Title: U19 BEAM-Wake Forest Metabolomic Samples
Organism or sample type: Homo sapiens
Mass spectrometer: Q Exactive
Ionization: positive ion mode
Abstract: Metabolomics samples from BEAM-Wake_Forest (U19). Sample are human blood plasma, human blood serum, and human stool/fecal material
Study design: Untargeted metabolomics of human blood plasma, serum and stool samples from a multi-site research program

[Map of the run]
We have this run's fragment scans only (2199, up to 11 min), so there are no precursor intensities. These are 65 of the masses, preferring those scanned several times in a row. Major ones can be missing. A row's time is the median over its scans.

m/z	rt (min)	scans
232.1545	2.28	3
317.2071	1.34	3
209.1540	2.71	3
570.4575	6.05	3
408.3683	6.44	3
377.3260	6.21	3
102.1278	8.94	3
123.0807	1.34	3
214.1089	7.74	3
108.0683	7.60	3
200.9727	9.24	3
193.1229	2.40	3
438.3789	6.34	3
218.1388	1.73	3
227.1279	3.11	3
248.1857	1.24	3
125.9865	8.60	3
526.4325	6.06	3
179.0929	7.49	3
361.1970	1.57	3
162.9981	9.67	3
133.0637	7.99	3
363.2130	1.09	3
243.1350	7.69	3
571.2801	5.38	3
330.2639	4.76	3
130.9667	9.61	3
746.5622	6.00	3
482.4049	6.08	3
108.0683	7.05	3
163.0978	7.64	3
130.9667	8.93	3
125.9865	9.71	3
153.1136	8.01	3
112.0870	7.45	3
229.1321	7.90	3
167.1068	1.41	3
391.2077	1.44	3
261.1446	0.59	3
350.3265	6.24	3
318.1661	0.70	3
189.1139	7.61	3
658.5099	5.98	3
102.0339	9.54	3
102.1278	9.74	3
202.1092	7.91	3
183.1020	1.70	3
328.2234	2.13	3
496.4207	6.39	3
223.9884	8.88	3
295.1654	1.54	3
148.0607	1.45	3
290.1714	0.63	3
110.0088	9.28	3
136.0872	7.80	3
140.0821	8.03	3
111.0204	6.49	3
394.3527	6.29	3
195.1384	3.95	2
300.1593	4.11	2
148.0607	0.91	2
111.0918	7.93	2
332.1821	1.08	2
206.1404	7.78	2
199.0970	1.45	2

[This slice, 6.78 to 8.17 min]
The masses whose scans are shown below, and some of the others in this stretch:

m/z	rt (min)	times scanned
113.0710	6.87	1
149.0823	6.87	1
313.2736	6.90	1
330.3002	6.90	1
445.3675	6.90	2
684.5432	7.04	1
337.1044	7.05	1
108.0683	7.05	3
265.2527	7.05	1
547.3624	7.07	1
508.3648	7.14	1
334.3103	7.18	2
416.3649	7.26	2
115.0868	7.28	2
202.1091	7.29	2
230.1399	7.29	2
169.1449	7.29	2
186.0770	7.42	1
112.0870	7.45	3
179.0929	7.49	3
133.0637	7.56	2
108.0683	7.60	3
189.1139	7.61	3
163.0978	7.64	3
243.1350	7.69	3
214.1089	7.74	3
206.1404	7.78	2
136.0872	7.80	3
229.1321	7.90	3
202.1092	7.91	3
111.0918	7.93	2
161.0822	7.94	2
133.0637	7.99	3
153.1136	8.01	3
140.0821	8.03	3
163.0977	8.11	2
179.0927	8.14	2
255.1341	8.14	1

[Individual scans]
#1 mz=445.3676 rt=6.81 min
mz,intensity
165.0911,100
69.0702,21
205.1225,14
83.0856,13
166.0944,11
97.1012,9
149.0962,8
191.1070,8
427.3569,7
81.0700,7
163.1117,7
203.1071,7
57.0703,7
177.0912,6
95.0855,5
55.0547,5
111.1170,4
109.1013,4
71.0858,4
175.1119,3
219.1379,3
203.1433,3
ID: Ion formula C29H49O3+; adduct and structure open. (p = 1.00). Class: Prenol lipids.
Annotated peaks:
m/z 55.0547 C4H7+
m/z 57.0703 C4H9+
m/z 69.0702 C5H9+
m/z 81.0700 C6H9+
m/z 83.0856 C6H11+
m/z 95.0855 C7H11+
m/z 97.1012 C7H13+
m/z 109.1013 C8H13+
m/z 111.1170 C8H15+
m/z 149.0962 C10H13O+
m/z 163.1117 C11H15O+
m/z 165.0911 C10H13O2+
m/z 177.0912 C11H13O2+
m/z 191.1070 C12H15O2+
m/z 203.1071 C13H15O2+
m/z 205.1225 C13H17O2+
m/z 427.3569 C29H47O2+ (H2O lost)

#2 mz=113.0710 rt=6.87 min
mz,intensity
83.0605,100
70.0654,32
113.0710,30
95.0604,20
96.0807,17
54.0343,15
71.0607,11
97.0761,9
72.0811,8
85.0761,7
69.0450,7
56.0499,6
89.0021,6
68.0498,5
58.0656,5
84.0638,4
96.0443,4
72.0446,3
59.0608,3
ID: Ion C5H9N2O+, likely [M+H]+ of C5H8N2O; structure open. (p = 0.77).
Annotated peaks:
m/z 54.0343 C3H4N+ (C2H5NO lost)
m/z 56.0499 C3H6N+ (C2H3NO lost)
m/z 58.0656 C3H8N+ (C2HNO lost)
m/z 68.0498 C4H6N+ (CH3NO lost)
m/z 69.0450 C3H5N2+ (C2H4O lost)
m/z 70.0654 C4H8N+ (HNCO lost)
m/z 71.0607 C3H7N2+ (C2H2O lost)
m/z 83.0605 C4H7N2+ (CH2O lost)
m/z 85.0761 C4H9N2+ (CO lost)
m/z 95.0604 C5H7N2+ (H2O lost)
m/z 113.0710 C5H9N2O+ precursor

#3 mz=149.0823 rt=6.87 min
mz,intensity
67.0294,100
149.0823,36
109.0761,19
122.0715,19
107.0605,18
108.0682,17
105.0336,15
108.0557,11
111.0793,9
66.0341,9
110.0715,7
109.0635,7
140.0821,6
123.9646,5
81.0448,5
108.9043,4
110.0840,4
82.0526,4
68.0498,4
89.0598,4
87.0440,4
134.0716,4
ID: Ion formula C7H9N4+; adduct and structure open. (p = 1.00).
Annotated peaks:
m/z 66.0341 C4H4N+ (C3H5N3 lost)
m/z 67.0294 C3H3N2+ (C4H6N2 lost)
m/z 81.0448 C4H5N2+ (C3H4N2 lost)
m/z 107.0605 C6H7N2+ (CH2N2 lost)
m/z 108.0557 C5H6N3+ (C2H3N lost)
m/z 108.0682 C6H8N2+•
m/z 109.0761 C6H9N2+ (CN2 lost)
m/z 110.0715 C5H8N3+ (C2HN lost)
m/z 122.0715 C6H8N3+ (HCN lost)
m/z 149.0823 C7H9N4+ precursor

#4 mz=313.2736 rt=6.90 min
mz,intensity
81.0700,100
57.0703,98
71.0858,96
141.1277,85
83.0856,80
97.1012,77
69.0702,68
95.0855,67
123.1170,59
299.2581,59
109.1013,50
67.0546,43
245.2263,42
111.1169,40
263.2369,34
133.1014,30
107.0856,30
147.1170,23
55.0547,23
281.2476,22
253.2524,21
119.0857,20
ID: Ion formula C19H37O3+; adduct and structure open. (p = 1.00). Class: Fatty Acyls.
Annotated peaks:
m/z 55.0547 C4H7+
m/z 57.0703 C4H9+
m/z 67.0546 C5H7+
m/z 69.0702 C5H9+
m/z 71.0858 C5H11+
m/z 81.0700 C6H9+
m/z 83.0856 C6H11+
m/z 95.0855 C7H11+
m/z 97.1012 C7H13+
m/z 107.0856 C8H11+
m/z 109.1013 C8H13+
m/z 111.1169 C8H15+
m/z 119.0857 C9H11+
m/z 123.1170 C9H15+
m/z 133.1014 C10H13+
m/z 141.1277 C9H17O+
m/z 147.1170 C11H15+
m/z 245.2263 C18H29+
m/z 253.2524 C17H33O+ (C2H4O2 lost)
m/z 263.2369 C18H31O+
m/z 281.2476 C18H33O2+ (CH4O lost)
m/z 299.2581 C18H35O3+ (CH2 lost)

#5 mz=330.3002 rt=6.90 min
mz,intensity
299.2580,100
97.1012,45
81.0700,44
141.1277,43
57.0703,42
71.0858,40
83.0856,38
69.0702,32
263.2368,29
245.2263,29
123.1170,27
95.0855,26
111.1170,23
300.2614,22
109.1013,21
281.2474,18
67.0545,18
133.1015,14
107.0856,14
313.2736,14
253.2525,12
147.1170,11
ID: Ion formula C19H40NO3+; adduct and structure open. (p = 1.00).
Annotated peaks:
m/z 57.0703 C4H9+
m/z 67.0545 C5H7+
m/z 69.0702 C5H9+
m/z 71.0858 C5H11+
m/z 81.0700 C6H9+
m/z 83.0856 C6H11+
m/z 95.0855 C7H11+
m/z 97.1012 C7H13+
m/z 107.0856 C8H11+
m/z 109.1013 C8H13+
m/z 111.1170 C8H15+
m/z 123.1170 C9H15+
m/z 133.1015 C10H13+
m/z 141.1277 C9H17O+
m/z 147.1170 C11H15+
m/z 245.2263 C18H29+
m/z 253.2525 C17H33O+ (C2H7NO2 lost)
m/z 263.2368 C18H31O+
m/z 281.2474 C18H33O2+
m/z 299.2580 C18H35O3+ (CH5N lost)
m/z 313.2736 C19H37O3+ (NH3 lost)

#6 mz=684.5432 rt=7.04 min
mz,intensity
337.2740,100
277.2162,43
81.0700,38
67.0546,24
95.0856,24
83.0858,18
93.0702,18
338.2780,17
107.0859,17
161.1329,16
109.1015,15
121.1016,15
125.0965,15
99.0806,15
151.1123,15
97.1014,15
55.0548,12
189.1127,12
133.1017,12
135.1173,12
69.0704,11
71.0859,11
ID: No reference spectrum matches. Candidate ion formulas, none certain: C39H74NO8+ 0.29. Low-mass fragments fit 161.1329 C12H17+, 151.1123 C10H15O+, 135.1173 C10H15+, 133.1017 C10H13+, 125.0965 C8H13O+, 121.1016 C9H13+, 109.1015 C8H13+, 107.0859 C8H11+, 99.0806 C6H11O+, 97.1014 C7H13+, 95.0856 C7H11+, 93.0702 C7H9+, 83.0858 C6H11+, 81.0700 C6H9+, 71.0859 C5H11+, 69.0704 C5H9+, 67.0546 C5H7+, 55.0548 C4H7+.

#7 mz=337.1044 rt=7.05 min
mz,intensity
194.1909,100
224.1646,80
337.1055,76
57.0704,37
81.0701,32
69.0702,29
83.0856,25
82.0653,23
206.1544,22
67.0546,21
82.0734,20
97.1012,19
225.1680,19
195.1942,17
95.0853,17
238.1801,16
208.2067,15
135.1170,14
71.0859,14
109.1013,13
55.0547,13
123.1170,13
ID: Tentative composition C18H18NaO5+. This spectrum alone may not be enough to confirm it.

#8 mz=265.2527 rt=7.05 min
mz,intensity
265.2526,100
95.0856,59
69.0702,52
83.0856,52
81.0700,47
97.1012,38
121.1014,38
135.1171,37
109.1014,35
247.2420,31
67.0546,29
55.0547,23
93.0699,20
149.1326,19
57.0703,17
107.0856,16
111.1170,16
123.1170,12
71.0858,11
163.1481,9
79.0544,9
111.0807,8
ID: Ion formula C18H33O+; adduct and structure open. (p = 1.00). Class: Fatty Acyls.
Annotated peaks:
m/z 55.0547 C4H7+
m/z 57.0703 C4H9+
m/z 67.0546 C5H7+
m/z 69.0702 C5H9+
m/z 71.0858 C5H11+
m/z 79.0544 C6H7+
m/z 81.0700 C6H9+
m/z 83.0856 C6H11+
m/z 93.0699 C7H9+
m/z 95.0856 C7H11+
m/z 97.1012 C7H13+
m/z 107.0856 C8H11+
m/z 109.1014 C8H13+
m/z 111.0807 C7H11O+
m/z 111.1170 C8H15+
m/z 121.1014 C9H13+
m/z 123.1170 C9H15+
m/z 135.1171 C10H15+
m/z 149.1326 C11H17+
m/z 163.1481 C12H19+
m/z 247.2420 C18H31+ (H2O lost)
m/z 265.2526 C18H33O+ precursor

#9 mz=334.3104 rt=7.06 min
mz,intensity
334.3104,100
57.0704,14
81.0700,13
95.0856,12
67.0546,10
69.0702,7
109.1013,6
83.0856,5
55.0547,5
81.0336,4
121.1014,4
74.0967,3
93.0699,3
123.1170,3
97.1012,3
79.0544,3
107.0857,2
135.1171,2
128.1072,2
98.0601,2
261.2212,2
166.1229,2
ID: Ion formula C22H40NO+; adduct and structure open. (p = 1.00). Class: Fatty Acyls.
Annotated peaks:
m/z 55.0547 C4H7+
m/z 57.0704 C4H9+
m/z 67.0546 C5H7+
m/z 69.0702 C5H9+
m/z 74.0967 C4H12N+
m/z 79.0544 C6H7+
m/z 81.0336 C5H5O+
m/z 81.0700 C6H9+
m/z 83.0856 C6H11+
m/z 93.0699 C7H9+
m/z 95.0856 C7H11+
m/z 97.1012 C7H13+
m/z 98.0601 C5H8NO+
m/z 107.0857 C8H11+
m/z 109.1013 C8H13+
m/z 121.1014 C9H13+
m/z 123.1170 C9H15+
m/z 128.1072 C7H14NO+
m/z 135.1171 C10H15+
m/z 166.1229 C10H16NO+
m/z 261.2212 C18H29O+ (C4H11N lost)
m/z 334.3104 C22H40NO+ precursor

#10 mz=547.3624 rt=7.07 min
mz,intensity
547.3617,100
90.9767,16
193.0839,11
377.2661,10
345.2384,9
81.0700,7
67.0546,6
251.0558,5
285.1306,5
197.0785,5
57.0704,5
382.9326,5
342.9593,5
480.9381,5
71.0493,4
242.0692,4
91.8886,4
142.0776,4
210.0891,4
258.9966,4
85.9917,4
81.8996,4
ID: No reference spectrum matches. Formula: undetermined. Low-mass fragments fit 81.0700 C6H9+, 71.0493 C4H7O+, 67.0546 C5H7+, 57.0704 C4H9+.

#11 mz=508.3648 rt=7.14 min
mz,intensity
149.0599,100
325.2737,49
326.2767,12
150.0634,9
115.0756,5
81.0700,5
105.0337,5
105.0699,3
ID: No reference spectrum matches. Candidate ion formulas, none certain: C29H50NO6+ 0.17. Low-mass fragments fit 115.0756 C6H11O2+, 81.0700 C6H9+.

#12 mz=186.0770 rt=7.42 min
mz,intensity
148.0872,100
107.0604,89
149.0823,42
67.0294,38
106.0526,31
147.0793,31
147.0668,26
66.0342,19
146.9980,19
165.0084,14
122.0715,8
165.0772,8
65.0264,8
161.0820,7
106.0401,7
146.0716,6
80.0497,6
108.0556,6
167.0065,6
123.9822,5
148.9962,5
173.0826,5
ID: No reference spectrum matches. Formula: undetermined. Low-mass fragments fit 149.0823 C7H9N4+, 147.0668 C7H7N4+, 122.0715 C6H8N3+, 108.0556 C5H6N3+, 107.0604 C6H7N2+, 106.0401 C5H4N3+, 80.0497 C5H6N+, 67.0294 C3H3N2+, 66.0342 C4H4N+.

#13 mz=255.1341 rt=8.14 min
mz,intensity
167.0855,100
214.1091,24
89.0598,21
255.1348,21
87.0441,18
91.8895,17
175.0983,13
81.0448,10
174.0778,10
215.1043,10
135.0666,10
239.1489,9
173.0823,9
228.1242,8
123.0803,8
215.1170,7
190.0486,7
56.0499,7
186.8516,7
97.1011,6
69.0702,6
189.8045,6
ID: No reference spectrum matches. Formula: undetermined. Low-mass fragments fit 174.0778 C8H8N5+, 173.0823 C9H9N4+, 135.0666 C6H7N4+, 123.0803 C8H11O+, 97.1011 C7H13+, 89.0598 C4H9O2+, 87.0441 C4H7O2+, 81.0448 C4H5N2+, 69.0702 C5H9+, 56.0499 C3H6N+. Commonly read as 89.0598 (polyethylene glycol unit), though other structures fit.

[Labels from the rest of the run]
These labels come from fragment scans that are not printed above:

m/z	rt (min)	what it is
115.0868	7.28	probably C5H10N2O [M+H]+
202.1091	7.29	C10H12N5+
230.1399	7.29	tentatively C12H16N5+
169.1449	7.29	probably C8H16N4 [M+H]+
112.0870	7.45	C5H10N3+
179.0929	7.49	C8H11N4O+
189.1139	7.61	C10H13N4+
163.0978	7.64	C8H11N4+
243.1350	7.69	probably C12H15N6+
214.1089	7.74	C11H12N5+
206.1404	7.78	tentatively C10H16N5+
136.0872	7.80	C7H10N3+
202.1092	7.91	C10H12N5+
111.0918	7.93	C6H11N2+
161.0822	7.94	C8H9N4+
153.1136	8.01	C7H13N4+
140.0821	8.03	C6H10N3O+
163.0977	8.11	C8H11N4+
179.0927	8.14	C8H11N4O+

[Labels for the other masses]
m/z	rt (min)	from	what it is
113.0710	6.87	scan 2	probably C5H8N2O [M+H]+
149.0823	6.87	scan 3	C7H9N4+
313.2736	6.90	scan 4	C19H37O3+
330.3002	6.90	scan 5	C19H40NO3+
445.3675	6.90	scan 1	C29H49O3+
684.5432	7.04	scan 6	unassigned
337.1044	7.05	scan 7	tentatively C18H18NaO5+
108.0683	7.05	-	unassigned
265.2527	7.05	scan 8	C18H33O+
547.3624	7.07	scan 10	unassigned
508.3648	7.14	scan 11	unassigned
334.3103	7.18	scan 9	C22H40NO+
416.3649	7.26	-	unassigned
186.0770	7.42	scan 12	unassigned
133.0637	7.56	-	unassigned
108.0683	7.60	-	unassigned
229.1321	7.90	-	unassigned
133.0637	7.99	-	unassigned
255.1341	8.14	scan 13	unassigned